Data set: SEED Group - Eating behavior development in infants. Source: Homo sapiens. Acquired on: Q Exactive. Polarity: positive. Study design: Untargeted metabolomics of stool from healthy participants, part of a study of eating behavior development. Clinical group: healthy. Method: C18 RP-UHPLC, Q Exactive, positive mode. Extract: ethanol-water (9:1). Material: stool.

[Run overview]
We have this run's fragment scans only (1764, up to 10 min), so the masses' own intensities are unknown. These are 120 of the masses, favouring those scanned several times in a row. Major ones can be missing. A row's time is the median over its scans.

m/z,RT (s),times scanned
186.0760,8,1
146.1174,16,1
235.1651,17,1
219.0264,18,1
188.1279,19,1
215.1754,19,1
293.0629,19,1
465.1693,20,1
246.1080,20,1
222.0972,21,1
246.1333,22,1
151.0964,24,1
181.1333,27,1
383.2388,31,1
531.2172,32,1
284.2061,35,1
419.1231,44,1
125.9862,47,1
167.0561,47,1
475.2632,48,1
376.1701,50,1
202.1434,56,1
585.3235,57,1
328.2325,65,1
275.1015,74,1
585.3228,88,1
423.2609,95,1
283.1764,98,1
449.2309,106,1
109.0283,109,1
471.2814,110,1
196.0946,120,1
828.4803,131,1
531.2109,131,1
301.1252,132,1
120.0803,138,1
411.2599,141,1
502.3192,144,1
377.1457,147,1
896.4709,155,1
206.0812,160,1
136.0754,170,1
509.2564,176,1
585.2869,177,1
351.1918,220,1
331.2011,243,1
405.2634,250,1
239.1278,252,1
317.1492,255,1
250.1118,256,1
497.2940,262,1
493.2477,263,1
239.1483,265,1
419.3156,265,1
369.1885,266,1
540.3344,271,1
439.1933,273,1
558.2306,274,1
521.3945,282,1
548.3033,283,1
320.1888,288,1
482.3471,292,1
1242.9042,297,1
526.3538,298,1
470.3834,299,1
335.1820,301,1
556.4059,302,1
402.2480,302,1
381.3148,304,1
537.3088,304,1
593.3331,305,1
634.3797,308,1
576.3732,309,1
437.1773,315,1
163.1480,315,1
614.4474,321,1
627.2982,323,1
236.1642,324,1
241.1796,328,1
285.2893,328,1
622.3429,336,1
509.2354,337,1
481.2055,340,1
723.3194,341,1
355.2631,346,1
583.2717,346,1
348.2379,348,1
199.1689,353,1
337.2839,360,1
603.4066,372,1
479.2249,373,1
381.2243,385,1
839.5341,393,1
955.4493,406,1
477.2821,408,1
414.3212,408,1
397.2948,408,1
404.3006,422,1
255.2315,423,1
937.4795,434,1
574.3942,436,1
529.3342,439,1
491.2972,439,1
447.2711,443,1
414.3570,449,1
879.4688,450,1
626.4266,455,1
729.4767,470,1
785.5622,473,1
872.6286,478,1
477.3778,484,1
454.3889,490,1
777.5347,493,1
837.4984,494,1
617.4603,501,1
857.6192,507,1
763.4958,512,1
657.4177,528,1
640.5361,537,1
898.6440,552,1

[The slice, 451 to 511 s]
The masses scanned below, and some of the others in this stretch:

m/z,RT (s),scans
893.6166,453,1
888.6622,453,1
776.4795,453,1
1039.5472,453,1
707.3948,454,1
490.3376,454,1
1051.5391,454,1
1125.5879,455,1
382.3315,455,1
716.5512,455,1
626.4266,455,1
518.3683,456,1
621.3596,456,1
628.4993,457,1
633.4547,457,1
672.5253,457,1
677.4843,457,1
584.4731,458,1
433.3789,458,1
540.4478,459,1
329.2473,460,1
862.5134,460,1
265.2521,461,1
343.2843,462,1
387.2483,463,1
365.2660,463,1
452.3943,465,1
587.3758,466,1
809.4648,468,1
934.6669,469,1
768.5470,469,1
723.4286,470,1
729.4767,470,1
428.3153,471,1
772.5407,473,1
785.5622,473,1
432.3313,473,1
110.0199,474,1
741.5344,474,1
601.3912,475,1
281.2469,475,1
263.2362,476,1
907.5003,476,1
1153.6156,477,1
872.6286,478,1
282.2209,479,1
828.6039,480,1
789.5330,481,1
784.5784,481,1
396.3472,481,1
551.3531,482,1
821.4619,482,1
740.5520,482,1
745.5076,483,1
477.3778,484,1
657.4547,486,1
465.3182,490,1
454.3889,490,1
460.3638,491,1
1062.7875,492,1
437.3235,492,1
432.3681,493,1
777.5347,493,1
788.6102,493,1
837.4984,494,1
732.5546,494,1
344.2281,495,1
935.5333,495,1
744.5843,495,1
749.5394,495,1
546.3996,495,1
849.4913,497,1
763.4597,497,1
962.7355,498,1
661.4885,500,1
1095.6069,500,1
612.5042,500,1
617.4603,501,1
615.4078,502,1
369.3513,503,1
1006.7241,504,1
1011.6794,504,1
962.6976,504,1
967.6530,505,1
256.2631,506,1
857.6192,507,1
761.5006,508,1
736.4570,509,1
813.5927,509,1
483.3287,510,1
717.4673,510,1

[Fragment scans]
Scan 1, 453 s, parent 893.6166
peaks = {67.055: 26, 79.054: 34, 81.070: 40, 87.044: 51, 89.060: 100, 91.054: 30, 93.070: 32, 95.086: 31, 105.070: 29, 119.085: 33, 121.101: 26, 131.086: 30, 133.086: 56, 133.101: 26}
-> Low-mass fragments fit 131.086 C10H11+, 121.101 C9H13+, 119.085 C9H11+, 105.070 C8H9+, 95.086 C7H11+, 93.070 C7H9+, 91.054 C7H7+, 89.060 C4H9O2+, 87.044 C4H7O2+, 81.070 C6H9+, 79.054 C6H7+, 67.055 C5H7+. Possible markers: 91.054 (benzyl or tropylium), 89.060 (polyethylene glycol unit). No formula scored well. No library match.

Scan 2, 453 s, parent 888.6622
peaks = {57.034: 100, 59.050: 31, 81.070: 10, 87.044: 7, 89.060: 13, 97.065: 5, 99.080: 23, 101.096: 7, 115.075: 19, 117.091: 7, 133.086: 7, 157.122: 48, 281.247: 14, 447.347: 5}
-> Ion formula probably C45H94NO15+.
Assigned peaks: 447.347: C28H47O4+ | 281.247: C18H33O2+ | 157.122: C9H17O2+ | 117.091: C6H13O2+ | 115.075: C6H11O2+ | 101.096: C6H13O+ | 99.080: C6H11O+ | 97.065: C6H9O+ | 89.060: C4H9O2+ | 87.044: C4H7O2+ | 81.070: C6H9+ | 59.050: C3H7O+ | 57.034: C3H5O+
Ranked candidates for C45H90O15 [M+NH4]+: 0.10 C=CCOC(C)COC(C)COC(C)COC(C)COC(C)COC(C)COC(C)COC(C)COC(C)COC(C)COC(C)COC(C)COC(C)COC(C)CO (in silico) | 0.90 other

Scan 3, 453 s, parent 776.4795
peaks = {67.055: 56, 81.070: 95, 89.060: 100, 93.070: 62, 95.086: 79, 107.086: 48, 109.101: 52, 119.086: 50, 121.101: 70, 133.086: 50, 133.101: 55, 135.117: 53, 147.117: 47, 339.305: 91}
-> Low-mass fragments fit 147.117 C11H15+, 135.117 C10H15+, 121.101 C9H13+, 119.086 C9H11+, 109.101 C8H13+, 107.086 C8H11+, 95.086 C7H11+, 93.070 C7H9+, 89.060 C4H9O2+, 81.070 C6H9+, 67.055 C5H7+. Possible markers: 89.060 (polyethylene glycol unit). No formula scored well. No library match.

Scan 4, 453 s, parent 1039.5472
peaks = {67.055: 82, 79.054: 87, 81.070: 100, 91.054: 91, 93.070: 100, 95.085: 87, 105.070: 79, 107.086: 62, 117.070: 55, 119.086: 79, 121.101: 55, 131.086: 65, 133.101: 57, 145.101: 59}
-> Low-mass fragments fit 145.101 C11H13+, 131.086 C10H11+, 121.101 C9H13+, 119.086 C9H11+, 117.070 C9H9+, 107.086 C8H11+, 105.070 C8H9+, 95.085 C7H11+, 93.070 C7H9+, 91.054 C7H7+, 81.070 C6H9+, 79.054 C6H7+, 67.055 C5H7+. Possible markers: 91.054 (benzyl or tropylium). No formula scored well. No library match.

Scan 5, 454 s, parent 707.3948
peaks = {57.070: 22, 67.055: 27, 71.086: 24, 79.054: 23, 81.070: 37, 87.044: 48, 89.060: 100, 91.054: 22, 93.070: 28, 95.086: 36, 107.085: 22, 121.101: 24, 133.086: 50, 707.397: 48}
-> Low-mass fragments fit 121.101 C9H13+, 107.085 C8H11+, 95.086 C7H11+, 93.070 C7H9+, 91.054 C7H7+, 89.060 C4H9O2+, 87.044 C4H7O2+, 81.070 C6H9+, 79.054 C6H7+, 71.086 C5H11+, 67.055 C5H7+, 57.070 C4H9+. Possible markers: 91.054 (benzyl or tropylium), 89.060 (polyethylene glycol unit). Ranked ion formulas (unconfirmed): C31H64O15P+ 0.16. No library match.

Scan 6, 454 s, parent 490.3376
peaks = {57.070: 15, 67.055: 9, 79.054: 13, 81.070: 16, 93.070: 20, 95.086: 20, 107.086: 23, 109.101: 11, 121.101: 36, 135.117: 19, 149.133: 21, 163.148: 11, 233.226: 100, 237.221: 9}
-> Likely formula C25H44O8 ([M+NH4]+, ion C25H48NO8+). Likely class: Carboxylic acids and derivatives.
Assigned peaks: 237.221: C16H29O+ | 233.226: C17H29+ | 163.148: C12H19+ | 149.133: C11H17+ | 135.117: C10H15+ | 121.101: C9H13+ | 109.101: C8H13+ | 107.086: C8H11+ | 95.086: C7H11+ | 93.070: C7H9+ | 81.070: C6H9+ | 79.054: C6H7+ | 67.055: C5H7+ | 57.070: C4H9+

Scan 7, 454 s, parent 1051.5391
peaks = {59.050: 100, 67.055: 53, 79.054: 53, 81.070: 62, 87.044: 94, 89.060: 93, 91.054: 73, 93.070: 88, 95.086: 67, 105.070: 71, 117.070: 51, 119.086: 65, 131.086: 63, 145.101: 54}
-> Low-mass fragments fit 145.101 C11H13+, 131.086 C10H11+, 119.086 C9H11+, 117.070 C9H9+, 105.070 C8H9+, 95.086 C7H11+, 93.070 C7H9+, 91.054 C7H7+, 89.060 C4H9O2+, 87.044 C4H7O2+, 81.070 C6H9+, 79.054 C6H7+, 67.055 C5H7+, 59.050 C3H7O+. Possible markers: 91.054 (benzyl or tropylium), 89.060 (polyethylene glycol unit). No formula scored well. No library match.

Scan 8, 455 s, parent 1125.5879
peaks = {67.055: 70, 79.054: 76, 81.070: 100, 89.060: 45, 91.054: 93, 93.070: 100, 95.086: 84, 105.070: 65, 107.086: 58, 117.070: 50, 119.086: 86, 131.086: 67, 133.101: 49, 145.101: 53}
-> Low-mass fragments fit 145.101 C11H13+, 131.086 C10H11+, 119.086 C9H11+, 117.070 C9H9+, 107.086 C8H11+, 105.070 C8H9+, 95.086 C7H11+, 93.070 C7H9+, 91.054 C7H7+, 89.060 C4H9O2+, 81.070 C6H9+, 79.054 C6H7+, 67.055 C5H7+. Possible markers: 91.054 (benzyl or tropylium), 89.060 (polyethylene glycol unit). No formula scored well. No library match.

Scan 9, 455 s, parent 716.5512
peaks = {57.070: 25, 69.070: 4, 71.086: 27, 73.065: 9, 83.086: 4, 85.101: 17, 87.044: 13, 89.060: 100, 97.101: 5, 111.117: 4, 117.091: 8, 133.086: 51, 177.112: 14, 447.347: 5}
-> Tentatively CCCCCCCCCCCCCCOCCOCCOCCOCCOCCOCCOCCOCCOCCOCCOCCO or a related isomer (C36H74O12, [M+NH4]+). Likely class: Organooxygen compounds.
Assigned peaks: 177.112: C8H17O4+ | 117.091: C6H13O2+ | 97.101: C7H13+ | 89.060: C4H9O2+ | 87.044: C4H7O2+ | 85.101: C6H13+ | 73.065: C4H9O+ | 71.086: C5H11+ | 57.070: C4H9+

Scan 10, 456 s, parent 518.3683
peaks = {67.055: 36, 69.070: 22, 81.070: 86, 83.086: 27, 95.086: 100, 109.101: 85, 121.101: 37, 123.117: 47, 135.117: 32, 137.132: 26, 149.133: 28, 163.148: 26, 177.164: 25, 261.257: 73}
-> Likely formula C27H48O8 ([M+NH4]+, ion C27H52NO8+). Likely class: Carboxylic acids and derivatives.
Assigned peaks: 261.257: C19H33+ | 177.164: C13H21+ | 163.148: C12H19+ | 149.133: C11H17+ | 137.132: C10H17+ | 135.117: C10H15+ | 123.117: C9H15+ | 121.101: C9H13+ | 109.101: C8H13+ | 95.086: C7H11+ | 83.086: C6H11+ | 81.070: C6H9+ | 69.070: C5H9+ | 67.055: C5H7+

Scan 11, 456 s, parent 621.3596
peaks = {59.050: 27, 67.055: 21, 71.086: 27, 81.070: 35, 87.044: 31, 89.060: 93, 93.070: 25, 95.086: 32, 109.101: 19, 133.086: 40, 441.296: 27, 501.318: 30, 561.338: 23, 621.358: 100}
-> Losses from the precursor: C2H4O2 to 561.338, C6H12O6 to 441.296. Low-mass fragments fit 109.101 C8H13+, 95.086 C7H11+, 93.070 C7H9+, 89.060 C4H9O2+, 87.044 C4H7O2+, 81.070 C6H9+, 71.086 C5H11+, 67.055 C5H7+, 59.050 C3H7O+. Possible markers: 89.060 (polyethylene glycol unit). Ranked ion formulas (unconfirmed): C29H53N2O12+ 0.28. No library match.

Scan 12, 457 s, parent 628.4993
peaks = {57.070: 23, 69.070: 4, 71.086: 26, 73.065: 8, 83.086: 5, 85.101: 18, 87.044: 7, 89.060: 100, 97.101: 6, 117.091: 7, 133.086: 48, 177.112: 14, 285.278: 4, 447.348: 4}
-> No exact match. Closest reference: Polidocanol, CCCCCCCCCCCCOCCOCCOCCOCCOCCOCCOCCOCCOCCO ([M+NH4]+ 600.4681), shifted by +28.0313 (+C2H4). So [M+NH4]+ of C32H66O10. Suggests C2H4 more (chain two carbons longer, or two methyls).
Assigned peaks: 285.278: C18H37O2+ | 177.112: C8H17O4+ | 117.091: C6H13O2+ | 97.101: C7H13+ | 89.060: C4H9O2+ | 87.044: C4H7O2+ | 85.101: C6H13+ | 83.086: C6H11+ | 73.065: C4H9O+ | 71.086: C5H11+ | 69.070: C5H9+ | 57.070: C4H9+

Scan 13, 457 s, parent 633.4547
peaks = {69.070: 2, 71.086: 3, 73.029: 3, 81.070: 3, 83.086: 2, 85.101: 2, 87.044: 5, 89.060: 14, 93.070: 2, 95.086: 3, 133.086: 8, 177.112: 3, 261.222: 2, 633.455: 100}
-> Elutes with scan 12, and together they fit one molecule, C32H66O10, as [M+NH4]+ there and [M+Na]+ here. So this ion is probably C32H66NaO10+.
Assigned peaks: 633.455: precursor | 261.222: C18H29O+ | 177.112: C8H17O4+ | 95.086: C7H11+ | 93.070: C7H9+ | 89.060: C4H9O2+ | 87.044: C4H7O2+ | 85.101: C6H13+ | 83.086: C6H11+ | 81.070: C6H9+ | 73.029: C3H5O2+ | 71.086: C5H11+ | 69.070: C5H9+

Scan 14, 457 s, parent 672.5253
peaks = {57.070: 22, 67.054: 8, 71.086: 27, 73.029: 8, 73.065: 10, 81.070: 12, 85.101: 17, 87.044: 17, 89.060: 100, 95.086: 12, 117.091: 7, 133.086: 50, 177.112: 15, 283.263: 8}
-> Tentatively CCCCCCCCCCCCCCOCCOCCOCCOCCOCCOCCOCCOCCOCCOCCO or a related isomer (C34H70O11, [M+NH4]+). Likely class: Organooxygen compounds.
Assigned peaks: 283.263: C18H35O2+ | 177.112: C8H17O4+ | 117.091: C6H13O2+ | 95.086: C7H11+ | 89.060: C4H9O2+ | 87.044: C4H7O2+ | 85.101: C6H13+ | 81.070: C6H9+ | 73.065: C4H9O+ | 73.029: C3H5O2+ | 71.086: C5H11+ | 67.054: C5H7+ | 57.070: C4H9+

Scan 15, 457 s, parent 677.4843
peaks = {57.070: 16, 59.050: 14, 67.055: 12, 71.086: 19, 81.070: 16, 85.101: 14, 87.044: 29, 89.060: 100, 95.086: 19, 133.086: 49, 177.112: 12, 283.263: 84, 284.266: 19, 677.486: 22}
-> Low-mass fragments fit 95.086 C7H11+, 89.060 C4H9O2+, 87.044 C4H7O2+, 85.101 C6H13+, 81.070 C6H9+, 71.086 C5H11+, 67.055 C5H7+, 59.050 C3H7O+, 57.070 C4H9+. Possible markers: 89.060 (polyethylene glycol unit). Ranked ion formulas (unconfirmed): C36H69O11+ 0.49; C35H70N2O8P+ 0.10. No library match.

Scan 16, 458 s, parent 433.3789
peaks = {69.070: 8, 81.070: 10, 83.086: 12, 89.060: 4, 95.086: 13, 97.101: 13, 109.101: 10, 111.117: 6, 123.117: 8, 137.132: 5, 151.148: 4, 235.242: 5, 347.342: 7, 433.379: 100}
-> Ion formula probably C27H49N2O2+.
Assigned peaks: 433.379: precursor | 347.342: C23H43N2+ | 235.242: C17H31+ | 151.148: C11H19+ | 137.132: C10H17+ | 123.117: C9H15+ | 111.117: C8H15+ | 109.101: C8H13+ | 97.101: C7H13+ | 95.086: C7H11+ | 83.086: C6H11+ | 81.070: C6H9+ | 69.070: C5H9+

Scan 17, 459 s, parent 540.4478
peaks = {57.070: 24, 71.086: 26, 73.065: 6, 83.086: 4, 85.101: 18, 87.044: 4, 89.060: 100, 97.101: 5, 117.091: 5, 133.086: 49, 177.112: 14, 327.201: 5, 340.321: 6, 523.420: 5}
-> Likely formula C28H58O8 ([M+NH4]+, ion C28H62NO8+). Likely class: Organooxygen compounds.
Assigned peaks: 523.420: C28H59O8+ | 327.201: C14H31O8+ | 117.091: C6H13O2+ | 97.101: C7H13+ | 87.044: C4H7O2+ | 85.101: C6H13+ | 83.086: C6H11+ | 73.065: C4H9O+ | 71.086: C5H11+ | 57.070: C4H9+
Ranked candidates for C28H58O8 [M+NH4]+: 0.48 CCCCCCCCCCCCCCOCCOCCOCCOCCOCCOCCOCCO | 0.52 other

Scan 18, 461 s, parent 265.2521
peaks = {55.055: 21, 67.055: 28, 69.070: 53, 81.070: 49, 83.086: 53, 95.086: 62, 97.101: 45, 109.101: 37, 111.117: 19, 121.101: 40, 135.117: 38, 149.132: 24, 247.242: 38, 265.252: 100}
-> Ion formula C18H33O+; adduct and structure open. Likely class: Fatty Acyls.
Assigned peaks: 265.252: precursor | 247.242: C18H31+ | 149.132: C11H17+ | 135.117: C10H15+ | 121.101: C9H13+ | 111.117: C8H15+ | 109.101: C8H13+ | 97.101: C7H13+ | 95.086: C7H11+ | 83.086: C6H11+ | 81.070: C6H9+ | 69.070: C5H9+ | 67.055: C5H7+ | 55.055: C4H7+

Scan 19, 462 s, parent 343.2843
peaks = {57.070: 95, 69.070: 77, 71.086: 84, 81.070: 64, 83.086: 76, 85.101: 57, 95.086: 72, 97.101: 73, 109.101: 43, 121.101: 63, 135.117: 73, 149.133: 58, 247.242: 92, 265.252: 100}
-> Tentatively 9-acetyloxyoctadecanoic acid, CCCCCCCCCC(CCCCCCCC(=O)O)OC(C)=O or a related isomer (C20H38O4, [M+H]+). Likely class: Fatty Acyls.
Assigned peaks: 265.252: C18H33O+ | 247.242: C18H31+ | 149.133: C11H17+ | 135.117: C10H15+ | 121.101: C9H13+ | 109.101: C8H13+ | 97.101: C7H13+ | 95.086: C7H11+ | 85.101: C6H13+ | 83.086: C6H11+ | 81.070: C6H9+ | 71.086: C5H11+ | 69.070: C5H9+ | 57.070: C4H9+
Ranked candidates for C20H38O4 [M+H]+: 0.09 9-acetyloxyoctadecanoic acid, CCCCCCCCCC(CCCCCCCC(=O)O)OC(C)=O | 0.07 12-acetyloxyoctadecanoic acid, CCCCCCC(CCCCCCCCCCC(=O)O)OC(C)=O | 0.05 8-acetyloxyoctadecanoic acid, CCCCCCCCCCC(CCCCCCC(=O)O)OC(C)=O | 0.03 10-acetyloxyoctadecanoic acid, CCCCCCCCC(CCCCCCCCC(=O)O)OC(C)=O | 0.76 other

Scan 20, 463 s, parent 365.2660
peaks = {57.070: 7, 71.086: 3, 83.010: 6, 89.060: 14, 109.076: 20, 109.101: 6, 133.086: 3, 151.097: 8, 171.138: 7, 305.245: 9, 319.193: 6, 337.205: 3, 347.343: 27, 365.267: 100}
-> Comes out with scan 19, and the two masses fit one molecule, C20H38O4, as [M+H]+ there and [M+Na]+ here. So this ion is probably C20H38NaO4+.
Assigned peaks: 365.267: precursor | 305.245: C18H34NaO2+ | 171.138: C10H19O2+ | 151.097: C6H15O4+ | 109.101: C8H13+ | 83.010: C2H4NaO2+ | 71.086: C5H11+ | 57.070: C4H9+

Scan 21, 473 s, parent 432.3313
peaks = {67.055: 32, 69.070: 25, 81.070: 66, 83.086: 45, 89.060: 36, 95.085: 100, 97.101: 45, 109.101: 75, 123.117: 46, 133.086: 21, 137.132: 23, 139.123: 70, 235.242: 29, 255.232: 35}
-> Likely formula C23H42O6 ([M+NH4]+, ion C23H46NO6+).
Assigned peaks: 255.232: C16H31O2+ | 235.242: C17H31+ | 137.132: C10H17+ | 123.117: C9H15+ | 109.101: C8H13+ | 97.101: C7H13+ | 95.085: C7H11+ | 83.086: C6H11+ | 81.070: C6H9+ | 69.070: C5H9+ | 67.055: C5H7+

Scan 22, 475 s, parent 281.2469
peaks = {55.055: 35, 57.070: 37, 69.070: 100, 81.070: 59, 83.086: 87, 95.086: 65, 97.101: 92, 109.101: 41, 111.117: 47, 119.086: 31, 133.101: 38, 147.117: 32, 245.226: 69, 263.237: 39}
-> Ion formula C18H33O2+; adduct and structure open. Likely class: Fatty Acyls.
Assigned peaks: 263.237: C18H31O+ | 245.226: C18H29+ | 147.117: C11H15+ | 119.086: C9H11+ | 111.117: C8H15+ | 109.101: C8H13+ | 97.101: C7H13+ | 95.086: C7H11+ | 83.086: C6H11+ | 81.070: C6H9+ | 69.070: C5H9+ | 57.070: C4H9+ | 55.055: C4H7+

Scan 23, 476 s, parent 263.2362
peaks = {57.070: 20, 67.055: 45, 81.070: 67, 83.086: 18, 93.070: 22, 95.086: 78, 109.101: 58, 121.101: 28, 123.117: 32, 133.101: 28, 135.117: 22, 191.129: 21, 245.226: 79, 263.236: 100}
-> Ion formula C18H31O+; adduct and structure open. Likely class: Fatty Acyls.
Assigned peaks: 263.236: precursor | 245.226: C18H29+ | 135.117: C10H15+ | 123.117: C9H15+ | 121.101: C9H13+ | 109.101: C8H13+ | 95.086: C7H11+ | 93.070: C7H9+ | 83.086: C6H11+ | 81.070: C6H9+ | 67.055: C5H7+ | 57.070: C4H9+

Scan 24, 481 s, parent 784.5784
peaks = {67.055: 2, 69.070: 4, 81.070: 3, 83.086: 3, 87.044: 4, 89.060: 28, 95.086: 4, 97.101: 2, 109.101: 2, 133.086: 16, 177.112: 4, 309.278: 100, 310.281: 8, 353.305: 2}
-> Likely formula C40H78O13 ([M+NH4]+, ion C40H82NO13+).
Assigned peaks: 309.278: C20H37O2+ | 89.060: C4H9O2+ | 69.070: C5H9+
Ranked candidates for C40H78O13 [M+NH4]+: 0.20 CCCCCCCCC=CCCCCCCCC(=O)OCCOCCOCCOCCOCCOCCOCCOCCOCCOCCOCCO (in silico) | 0.80 other

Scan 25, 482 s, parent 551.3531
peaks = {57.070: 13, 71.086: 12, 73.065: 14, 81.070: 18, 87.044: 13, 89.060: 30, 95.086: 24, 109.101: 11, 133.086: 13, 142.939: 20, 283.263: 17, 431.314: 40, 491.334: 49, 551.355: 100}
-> Likely formula C29H52O8 ([M+Na]+, ion C29H52NaO8+).
Assigned peaks: 551.355: precursor | 491.334: C27H48NaO6+ | 283.263: C18H35O2+ | 109.101: C8H13+ | 95.086: C7H11+ | 87.044: C4H7O2+ | 81.070: C6H9+ | 73.065: C4H9O+ | 71.086: C5H11+ | 57.070: C4H9+

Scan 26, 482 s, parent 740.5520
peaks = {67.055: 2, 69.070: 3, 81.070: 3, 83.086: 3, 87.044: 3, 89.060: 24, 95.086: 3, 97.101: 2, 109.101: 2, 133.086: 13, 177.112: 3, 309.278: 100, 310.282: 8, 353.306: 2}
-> Likely formula C38H74O12 ([M+NH4]+, ion C38H78NO12+). Likely class: Fatty Acyls.
Assigned peaks: 309.278: C20H37O2+ | 89.060: C4H9O2+
Ranked candidates for C38H74O12 [M+NH4]+: 0.22 CCCCCCCCC=CCCCCCCCC(=O)OCCOCCOCCOCCOCCOCCOCCOCCOCCOCCO (in silico) | 0.78 other

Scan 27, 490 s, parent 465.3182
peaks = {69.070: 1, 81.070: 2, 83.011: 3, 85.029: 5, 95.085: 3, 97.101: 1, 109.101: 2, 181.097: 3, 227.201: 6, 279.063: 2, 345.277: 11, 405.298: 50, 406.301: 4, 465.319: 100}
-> Likely formula C25H46O6 ([M+Na]+, ion C25H46NaO6+).
Assigned peaks: 465.319: precursor | 405.298: C23H42NaO4+ | 345.277: C21H38NaO2+ | 227.201: C14H27O2+ | 95.085: C7H11+ | 85.029: C4H5O2+ | 83.011: C2H4NaO2+

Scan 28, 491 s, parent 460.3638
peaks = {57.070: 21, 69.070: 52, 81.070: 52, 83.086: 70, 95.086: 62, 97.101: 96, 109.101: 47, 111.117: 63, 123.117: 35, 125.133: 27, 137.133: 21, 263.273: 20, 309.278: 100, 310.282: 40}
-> Comes out with scan 27, and together they fit one molecule, C25H46O6, as [M+Na]+ there and [M+NH4]+ here. The ion is then C25H50NO6+.
Assigned peaks: 309.278: C20H37O2+ | 263.273: C19H35+ | 137.133: C10H17+ | 125.133: C9H17+ | 123.117: C9H15+ | 111.117: C8H15+ | 109.101: C8H13+ | 97.101: C7H13+ | 95.086: C7H11+ | 83.086: C6H11+ | 81.070: C6H9+ | 69.070: C5H9+ | 57.070: C4H9+

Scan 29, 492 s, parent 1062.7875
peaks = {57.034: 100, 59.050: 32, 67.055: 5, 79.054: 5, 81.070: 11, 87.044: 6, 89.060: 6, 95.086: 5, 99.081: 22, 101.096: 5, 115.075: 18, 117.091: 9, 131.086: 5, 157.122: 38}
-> Low-mass fragments fit 157.122 C9H17O2+, 117.091 C6H13O2+, 115.075 C6H11O2+, 101.096 C6H13O+, 99.081 C6H11O+, 89.060 C4H9O2+, 87.044 C4H7O2+, 81.070 C6H9+, 79.054 C6H7+, 59.050 C3H7O+, 57.034 C3H5O+. No formula scored well. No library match.

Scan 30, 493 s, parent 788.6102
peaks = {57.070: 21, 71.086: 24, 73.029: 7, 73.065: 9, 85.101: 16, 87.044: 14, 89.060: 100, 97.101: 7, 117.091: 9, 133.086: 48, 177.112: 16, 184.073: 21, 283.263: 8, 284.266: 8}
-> Likely formula C40H82O13 ([M+NH4]+, ion C40H86NO13+). Likely class: Organooxygen compounds.
Assigned peaks: 283.263: C18H35O2+ | 177.112: C8H17O4+ | 117.091: C6H13O2+ | 97.101: C7H13+ | 89.060: C4H9O2+ | 87.044: C4H7O2+ | 85.101: C6H13+ | 73.065: C4H9O+ | 73.029: C3H5O2+ | 71.086: C5H11+ | 57.070: C4H9+

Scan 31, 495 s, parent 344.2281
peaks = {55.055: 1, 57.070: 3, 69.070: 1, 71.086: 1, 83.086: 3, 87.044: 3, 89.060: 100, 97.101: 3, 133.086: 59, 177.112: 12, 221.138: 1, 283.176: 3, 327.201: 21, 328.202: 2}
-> Best structure, with high confidence: heptaethylene glycol, OCCOCCOCCOCCOCCOCCOCCO (C14H30O8, [M+NH4]+). Likely class: Organooxygen compounds.
Assigned peaks: 327.201: C14H31O8+ | 177.112: C8H17O4+ (piece *CCOCCOCCOCCO) | 89.060: C4H9O2+ (piece *CCOCCO)
Ranked candidates for C14H30O8 [M+NH4]+: 0.96 heptaethylene glycol, OCCOCCOCCOCCOCCOCCOCCO | 0.04 other

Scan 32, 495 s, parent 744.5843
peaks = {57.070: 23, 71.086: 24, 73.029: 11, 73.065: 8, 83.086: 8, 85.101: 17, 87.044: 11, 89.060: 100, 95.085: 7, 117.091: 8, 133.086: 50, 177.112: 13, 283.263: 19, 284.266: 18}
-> Likely formula C38H78O12 ([M+NH4]+, ion C38H82NO12+). Likely class: Organooxygen compounds.
Assigned peaks: 283.263: C18H35O2+ | 177.112: C8H17O4+ | 117.091: C6H13O2+ | 95.085: C7H11+ | 89.060: C4H9O2+ | 87.044: C4H7O2+ | 85.101: C6H13+ | 83.086: C6H11+ | 73.065: C4H9O+ | 73.029: C3H5O2+ | 71.086: C5H11+ | 57.070: C4H9+
Ranked candidates for C38H78O12 [M+NH4]+: 0.44 CCCCCCCCCCCCCCCCOCCOCCOCCOCCOCCOCCOCCOCCOCCOCCOCCO | 0.56 other

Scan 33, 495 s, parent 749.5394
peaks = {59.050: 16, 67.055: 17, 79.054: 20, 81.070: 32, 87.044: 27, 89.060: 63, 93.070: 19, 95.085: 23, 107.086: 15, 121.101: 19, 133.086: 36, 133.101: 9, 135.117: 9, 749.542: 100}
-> Elutes with scan 32, and together they fit one molecule, C38H78O12, as [M+NH4]+ there and [M+Na]+ here. Tentatively CCCCCCCCCCCCCCCCOCCOCCOCCOCCOCCOCCOCCOCCOCCOCCOCCO or a related isomer (C38H78O12, [M+Na]+). Likely class: Organooxygen compounds. Another ion of the same compound would help confirm this.
Assigned peaks: 749.542: precursor | 135.117: C10H15+ | 121.101: C9H13+ | 107.086: C8H11+ | 95.085: C7H11+ | 93.070: C7H9+ | 89.060: C4H9O2+ | 87.044: C4H7O2+ | 81.070: C6H9+ | 79.054: C6H7+ | 67.055: C5H7+ | 59.050: C3H7O+

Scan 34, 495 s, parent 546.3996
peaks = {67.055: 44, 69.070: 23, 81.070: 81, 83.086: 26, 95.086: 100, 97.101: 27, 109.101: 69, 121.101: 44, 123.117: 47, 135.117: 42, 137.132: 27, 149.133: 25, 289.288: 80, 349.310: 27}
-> Likely formula C29H52O8 ([M+NH4]+, ion C29H56NO8+). Likely class: Carboxylic acids and derivatives.
Assigned peaks: 349.310: C23H41O2+ | 289.288: C21H37+ | 149.133: C11H17+ | 137.132: C10H17+ | 135.117: C10H15+ | 123.117: C9H15+ | 121.101: C9H13+ | 109.101: C8H13+ | 97.101: C7H13+ | 95.086: C7H11+ | 83.086: C6H11+ | 81.070: C6H9+ | 69.070: C5H9+ | 67.055: C5H7+

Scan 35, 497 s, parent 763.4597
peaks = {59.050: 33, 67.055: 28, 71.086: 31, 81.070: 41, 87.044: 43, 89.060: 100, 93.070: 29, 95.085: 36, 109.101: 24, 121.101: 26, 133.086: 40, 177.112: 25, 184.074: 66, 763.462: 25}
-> Low-mass fragments fit 121.101 C9H13+, 109.101 C8H13+, 95.085 C7H11+, 93.070 C7H9+, 89.060 C4H9O2+, 87.044 C4H7O2+, 81.070 C6H9+, 71.086 C5H11+, 67.055 C5H7+, 59.050 C3H7O+. Possible markers: 89.060 (polyethylene glycol unit). No formula scored well. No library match.

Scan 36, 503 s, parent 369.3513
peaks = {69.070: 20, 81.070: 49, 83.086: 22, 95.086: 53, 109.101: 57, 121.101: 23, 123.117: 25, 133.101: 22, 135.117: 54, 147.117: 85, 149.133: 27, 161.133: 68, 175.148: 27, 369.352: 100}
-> Ion formula C27H45+; adduct and structure open. Likely class: Steroids and steroid derivatives.
Assigned peaks: 369.352: precursor | 175.148: C13H19+ | 161.133: C12H17+ | 149.133: C11H17+ | 147.117: C11H15+ | 135.117: C10H15+ | 123.117: C9H15+ | 121.101: C9H13+ | 109.101: C8H13+ | 95.086: C7H11+ | 83.086: C6H11+ | 81.070: C6H9+ | 69.070: C5H9+

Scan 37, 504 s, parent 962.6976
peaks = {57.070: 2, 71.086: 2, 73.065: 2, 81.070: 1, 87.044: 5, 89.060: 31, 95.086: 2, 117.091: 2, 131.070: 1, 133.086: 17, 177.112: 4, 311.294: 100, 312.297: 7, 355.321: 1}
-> Likely formula C48H96O17 ([M+NH4]+, ion C48H100NO17+).
Assigned peaks: 311.294: C20H39O2+ | 177.112: C8H17O4+ | 89.060: C4H9O2+ | 87.044: C4H7O2+
Ranked candidates for C48H96O17 [M+NH4]+: 0.20 CCCCCCCCCCCCCCCCCC(=O)OCCOCCOCCOCCOCCOCCOCCOCCOCCOCCOCCOCCOCCOCCOCCO (in silico) | 0.80 other

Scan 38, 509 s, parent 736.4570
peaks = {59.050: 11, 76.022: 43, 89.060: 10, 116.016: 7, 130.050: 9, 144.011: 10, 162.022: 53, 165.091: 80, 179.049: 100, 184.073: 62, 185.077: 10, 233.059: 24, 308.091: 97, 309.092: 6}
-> Low-mass fragments fit 130.050 C5H8NO3+, 89.060 C4H9O2+, 59.050 C3H7O+. No formula scored well. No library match.

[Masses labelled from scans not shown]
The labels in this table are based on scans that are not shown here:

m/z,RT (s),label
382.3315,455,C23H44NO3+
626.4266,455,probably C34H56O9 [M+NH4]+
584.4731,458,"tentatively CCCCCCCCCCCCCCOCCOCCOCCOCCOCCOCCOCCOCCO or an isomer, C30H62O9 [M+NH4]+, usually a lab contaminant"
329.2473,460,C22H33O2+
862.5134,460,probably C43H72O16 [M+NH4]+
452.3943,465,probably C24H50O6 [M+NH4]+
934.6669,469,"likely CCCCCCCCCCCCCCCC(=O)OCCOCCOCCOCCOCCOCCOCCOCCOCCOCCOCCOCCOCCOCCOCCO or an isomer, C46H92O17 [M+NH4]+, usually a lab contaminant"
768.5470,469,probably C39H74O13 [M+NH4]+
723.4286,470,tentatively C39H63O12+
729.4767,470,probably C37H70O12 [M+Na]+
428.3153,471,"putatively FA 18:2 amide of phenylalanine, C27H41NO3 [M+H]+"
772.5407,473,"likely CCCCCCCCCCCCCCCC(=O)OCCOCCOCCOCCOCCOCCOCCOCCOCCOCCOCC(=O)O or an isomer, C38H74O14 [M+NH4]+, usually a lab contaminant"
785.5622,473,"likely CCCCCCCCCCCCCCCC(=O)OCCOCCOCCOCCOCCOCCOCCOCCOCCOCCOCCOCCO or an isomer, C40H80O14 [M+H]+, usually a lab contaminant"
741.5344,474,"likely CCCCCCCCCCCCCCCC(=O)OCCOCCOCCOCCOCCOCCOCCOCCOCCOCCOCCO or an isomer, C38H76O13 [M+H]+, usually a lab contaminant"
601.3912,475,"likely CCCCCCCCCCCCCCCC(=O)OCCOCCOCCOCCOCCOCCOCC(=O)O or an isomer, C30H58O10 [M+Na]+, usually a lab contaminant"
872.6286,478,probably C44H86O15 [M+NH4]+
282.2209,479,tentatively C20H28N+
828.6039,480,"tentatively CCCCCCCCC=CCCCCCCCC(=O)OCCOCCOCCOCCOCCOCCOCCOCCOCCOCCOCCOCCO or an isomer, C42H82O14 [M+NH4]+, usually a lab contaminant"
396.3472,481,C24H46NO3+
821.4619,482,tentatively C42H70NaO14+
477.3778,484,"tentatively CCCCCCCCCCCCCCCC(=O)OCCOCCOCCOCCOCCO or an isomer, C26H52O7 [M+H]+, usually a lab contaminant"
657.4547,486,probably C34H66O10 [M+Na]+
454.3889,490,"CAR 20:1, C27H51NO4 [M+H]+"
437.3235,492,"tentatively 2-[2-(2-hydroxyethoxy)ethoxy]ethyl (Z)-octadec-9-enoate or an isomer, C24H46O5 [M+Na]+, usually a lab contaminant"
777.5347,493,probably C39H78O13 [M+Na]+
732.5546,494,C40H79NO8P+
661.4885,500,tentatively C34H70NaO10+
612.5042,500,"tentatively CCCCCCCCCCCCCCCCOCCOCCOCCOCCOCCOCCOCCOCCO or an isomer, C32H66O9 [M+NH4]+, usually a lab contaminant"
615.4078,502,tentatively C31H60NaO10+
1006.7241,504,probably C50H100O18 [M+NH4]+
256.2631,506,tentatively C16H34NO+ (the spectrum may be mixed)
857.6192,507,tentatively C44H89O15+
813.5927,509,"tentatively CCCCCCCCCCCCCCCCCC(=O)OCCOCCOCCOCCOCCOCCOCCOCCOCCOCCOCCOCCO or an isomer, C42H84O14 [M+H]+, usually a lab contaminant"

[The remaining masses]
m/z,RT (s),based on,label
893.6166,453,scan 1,unknown
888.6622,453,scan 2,tentatively C45H94NO15+
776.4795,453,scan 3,unknown
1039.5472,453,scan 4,unknown
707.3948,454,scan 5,unknown
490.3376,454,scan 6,probably C25H44O8 [M+NH4]+
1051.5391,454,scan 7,unknown
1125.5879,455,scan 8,unknown
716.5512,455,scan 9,"tentatively CCCCCCCCCCCCCCOCCOCCOCCOCCOCCOCCOCCOCCOCCOCCOCCO or an isomer, C36H74O12 [M+NH4]+, usually a lab contaminant"
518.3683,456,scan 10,probably C27H48O8 [M+NH4]+
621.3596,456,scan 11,unknown
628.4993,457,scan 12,probably C32H66O10 [M+NH4]+
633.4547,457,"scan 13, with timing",probably [M+Na]+ of the molecule that gives 628.4993 (C32H66O10)
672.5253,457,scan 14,"tentatively CCCCCCCCCCCCCCOCCOCCOCCOCCOCCOCCOCCOCCOCCOCCO or an isomer, C34H70O11 [M+NH4]+, usually a lab contaminant"
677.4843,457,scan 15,unknown
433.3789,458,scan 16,tentatively C27H49N2O2+
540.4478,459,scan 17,probably C28H58O8 [M+NH4]+
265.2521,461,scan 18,C18H33O+
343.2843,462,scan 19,"tentatively 9-acetyloxyoctadecanoic acid or an isomer, C20H38O4 [M+H]+"
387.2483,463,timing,probably [M+2Na-H]+ of the molecule that gives 343.2843 (tentatively 9-acetyloxyoctadecanoic acid or an isomer)
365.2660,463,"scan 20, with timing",probably [M+Na]+ of the molecule that gives 343.2843 (tentatively 9-acetyloxyoctadecanoic acid or an isomer)
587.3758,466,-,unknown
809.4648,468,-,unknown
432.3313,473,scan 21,probably C23H42O6 [M+NH4]+
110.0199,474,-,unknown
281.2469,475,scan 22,C18H33O2+
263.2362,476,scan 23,C18H31O+
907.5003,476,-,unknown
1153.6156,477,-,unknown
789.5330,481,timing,probably [M+Na]+ of the molecule that gives 784.5784 (C40H78O13)
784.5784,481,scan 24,probably C40H78O13 [M+NH4]+
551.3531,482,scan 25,probably C29H52O8 [M+Na]+
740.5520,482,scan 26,probably C38H74O12 [M+NH4]+
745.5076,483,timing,probably [M+Na]+ of the molecule that gives 740.5520 (C38H74O12)
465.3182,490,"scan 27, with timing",probably [M+Na]+ of the molecule that gives 460.3638 (C25H46O6)
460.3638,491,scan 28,probably C25H46O6 [M+NH4]+
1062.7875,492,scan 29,unknown
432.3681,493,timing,"probably [M+NH4]+ of the molecule that gives 437.3235 (C24H46O5), usually a lab contaminant"
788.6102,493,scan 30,probably C40H82O13 [M+NH4]+
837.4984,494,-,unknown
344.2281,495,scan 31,"heptaethylene glycol, C14H30O8 [M+NH4]+, usually a lab contaminant"
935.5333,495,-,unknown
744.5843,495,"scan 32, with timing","probably [M+NH4]+ of the molecule that gives 749.5394 (C38H78O12), usually a lab contaminant"
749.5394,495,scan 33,"tentatively CCCCCCCCCCCCCCCCOCCOCCOCCOCCOCCOCCOCCOCCOCCOCCOCCO or an isomer, C38H78O12 [M+Na]+, usually a lab contaminant"
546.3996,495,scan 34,probably C29H52O8 [M+NH4]+
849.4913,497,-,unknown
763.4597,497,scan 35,unknown
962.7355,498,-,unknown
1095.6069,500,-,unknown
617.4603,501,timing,"probably [M+Na]+ of the molecule that gives 612.5042 (tentatively CCCCCCCCCCCCCCCCOCCOCCOCCOCCOCCOCCOCCOCCO or an isomer), usually a lab contaminant"
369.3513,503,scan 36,C27H45+
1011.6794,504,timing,probably [M+Na]+ of the molecule that gives 1006.7241 (C50H100O18)
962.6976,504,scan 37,probably C48H96O17 [M+NH4]+
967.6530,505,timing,probably [M+Na]+ of the molecule that gives 962.6976 (C48H96O17)
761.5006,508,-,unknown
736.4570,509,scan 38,unknown
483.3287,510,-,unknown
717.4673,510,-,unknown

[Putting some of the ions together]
- At 457 s, 2 masses probably come from one molecule, C32H66O10: 628.4993 [M+NH4]+ and 633.4547 [M+Na]+.
- At 462 s, 3 masses probably come from one molecule, tentatively 9-acetyloxyoctadecanoic acid or an isomer (C20H38O4): 343.2843 [M+H]+, 365.2660 [M+Na]+ and 387.2483 [M+2Na-H]+.
- At 481 s, 2 masses probably come from one molecule, C40H78O13: 784.5784 [M+NH4]+ and 789.5330 [M+Na]+.
- At 482 s, 2 masses probably come from one molecule, C38H74O12: 740.5520 [M+NH4]+ and 745.5076 [M+Na]+.
- At 491 s, 2 masses probably come from one molecule, C25H46O6: 460.3638 [M+NH4]+ and 465.3182 [M+Na]+.
- At 492 s, 2 masses probably come from one molecule, tentatively 2-[2-(2-hydroxyethoxy)ethoxy]ethyl (Z)-octadec-9-enoate or an isomer (C24H46O5), usually a lab contaminant: 437.3235 [M+Na]+ and 432.3681 [M+NH4]+.
- At 495 s, 2 masses probably come from one molecule, tentatively CCCCCCCCCCCCCCCCOCCOCCOCCOCCOCCOCCOCCOCCOCCOCCOCCO or an isomer (C38H78O12), usually a lab contaminant: 749.5394 [M+Na]+ and 744.5843 [M+NH4]+.
- At 500 s, 2 masses probably come from one molecule, tentatively CCCCCCCCCCCCCCCCOCCOCCOCCOCCOCCOCCOCCOCCO or an isomer (C32H66O9), usually a lab contaminant: 612.5042 [M+NH4]+ and 617.4603 [M+Na]+.
- At 504 s, 2 masses probably come from one molecule, C50H100O18: 1006.7241 [M+NH4]+ and 1011.6794 [M+Na]+.
- At 504 s, 2 masses probably come from one molecule, C48H96O17: 962.6976 [M+NH4]+ and 967.6530 [M+Na]+.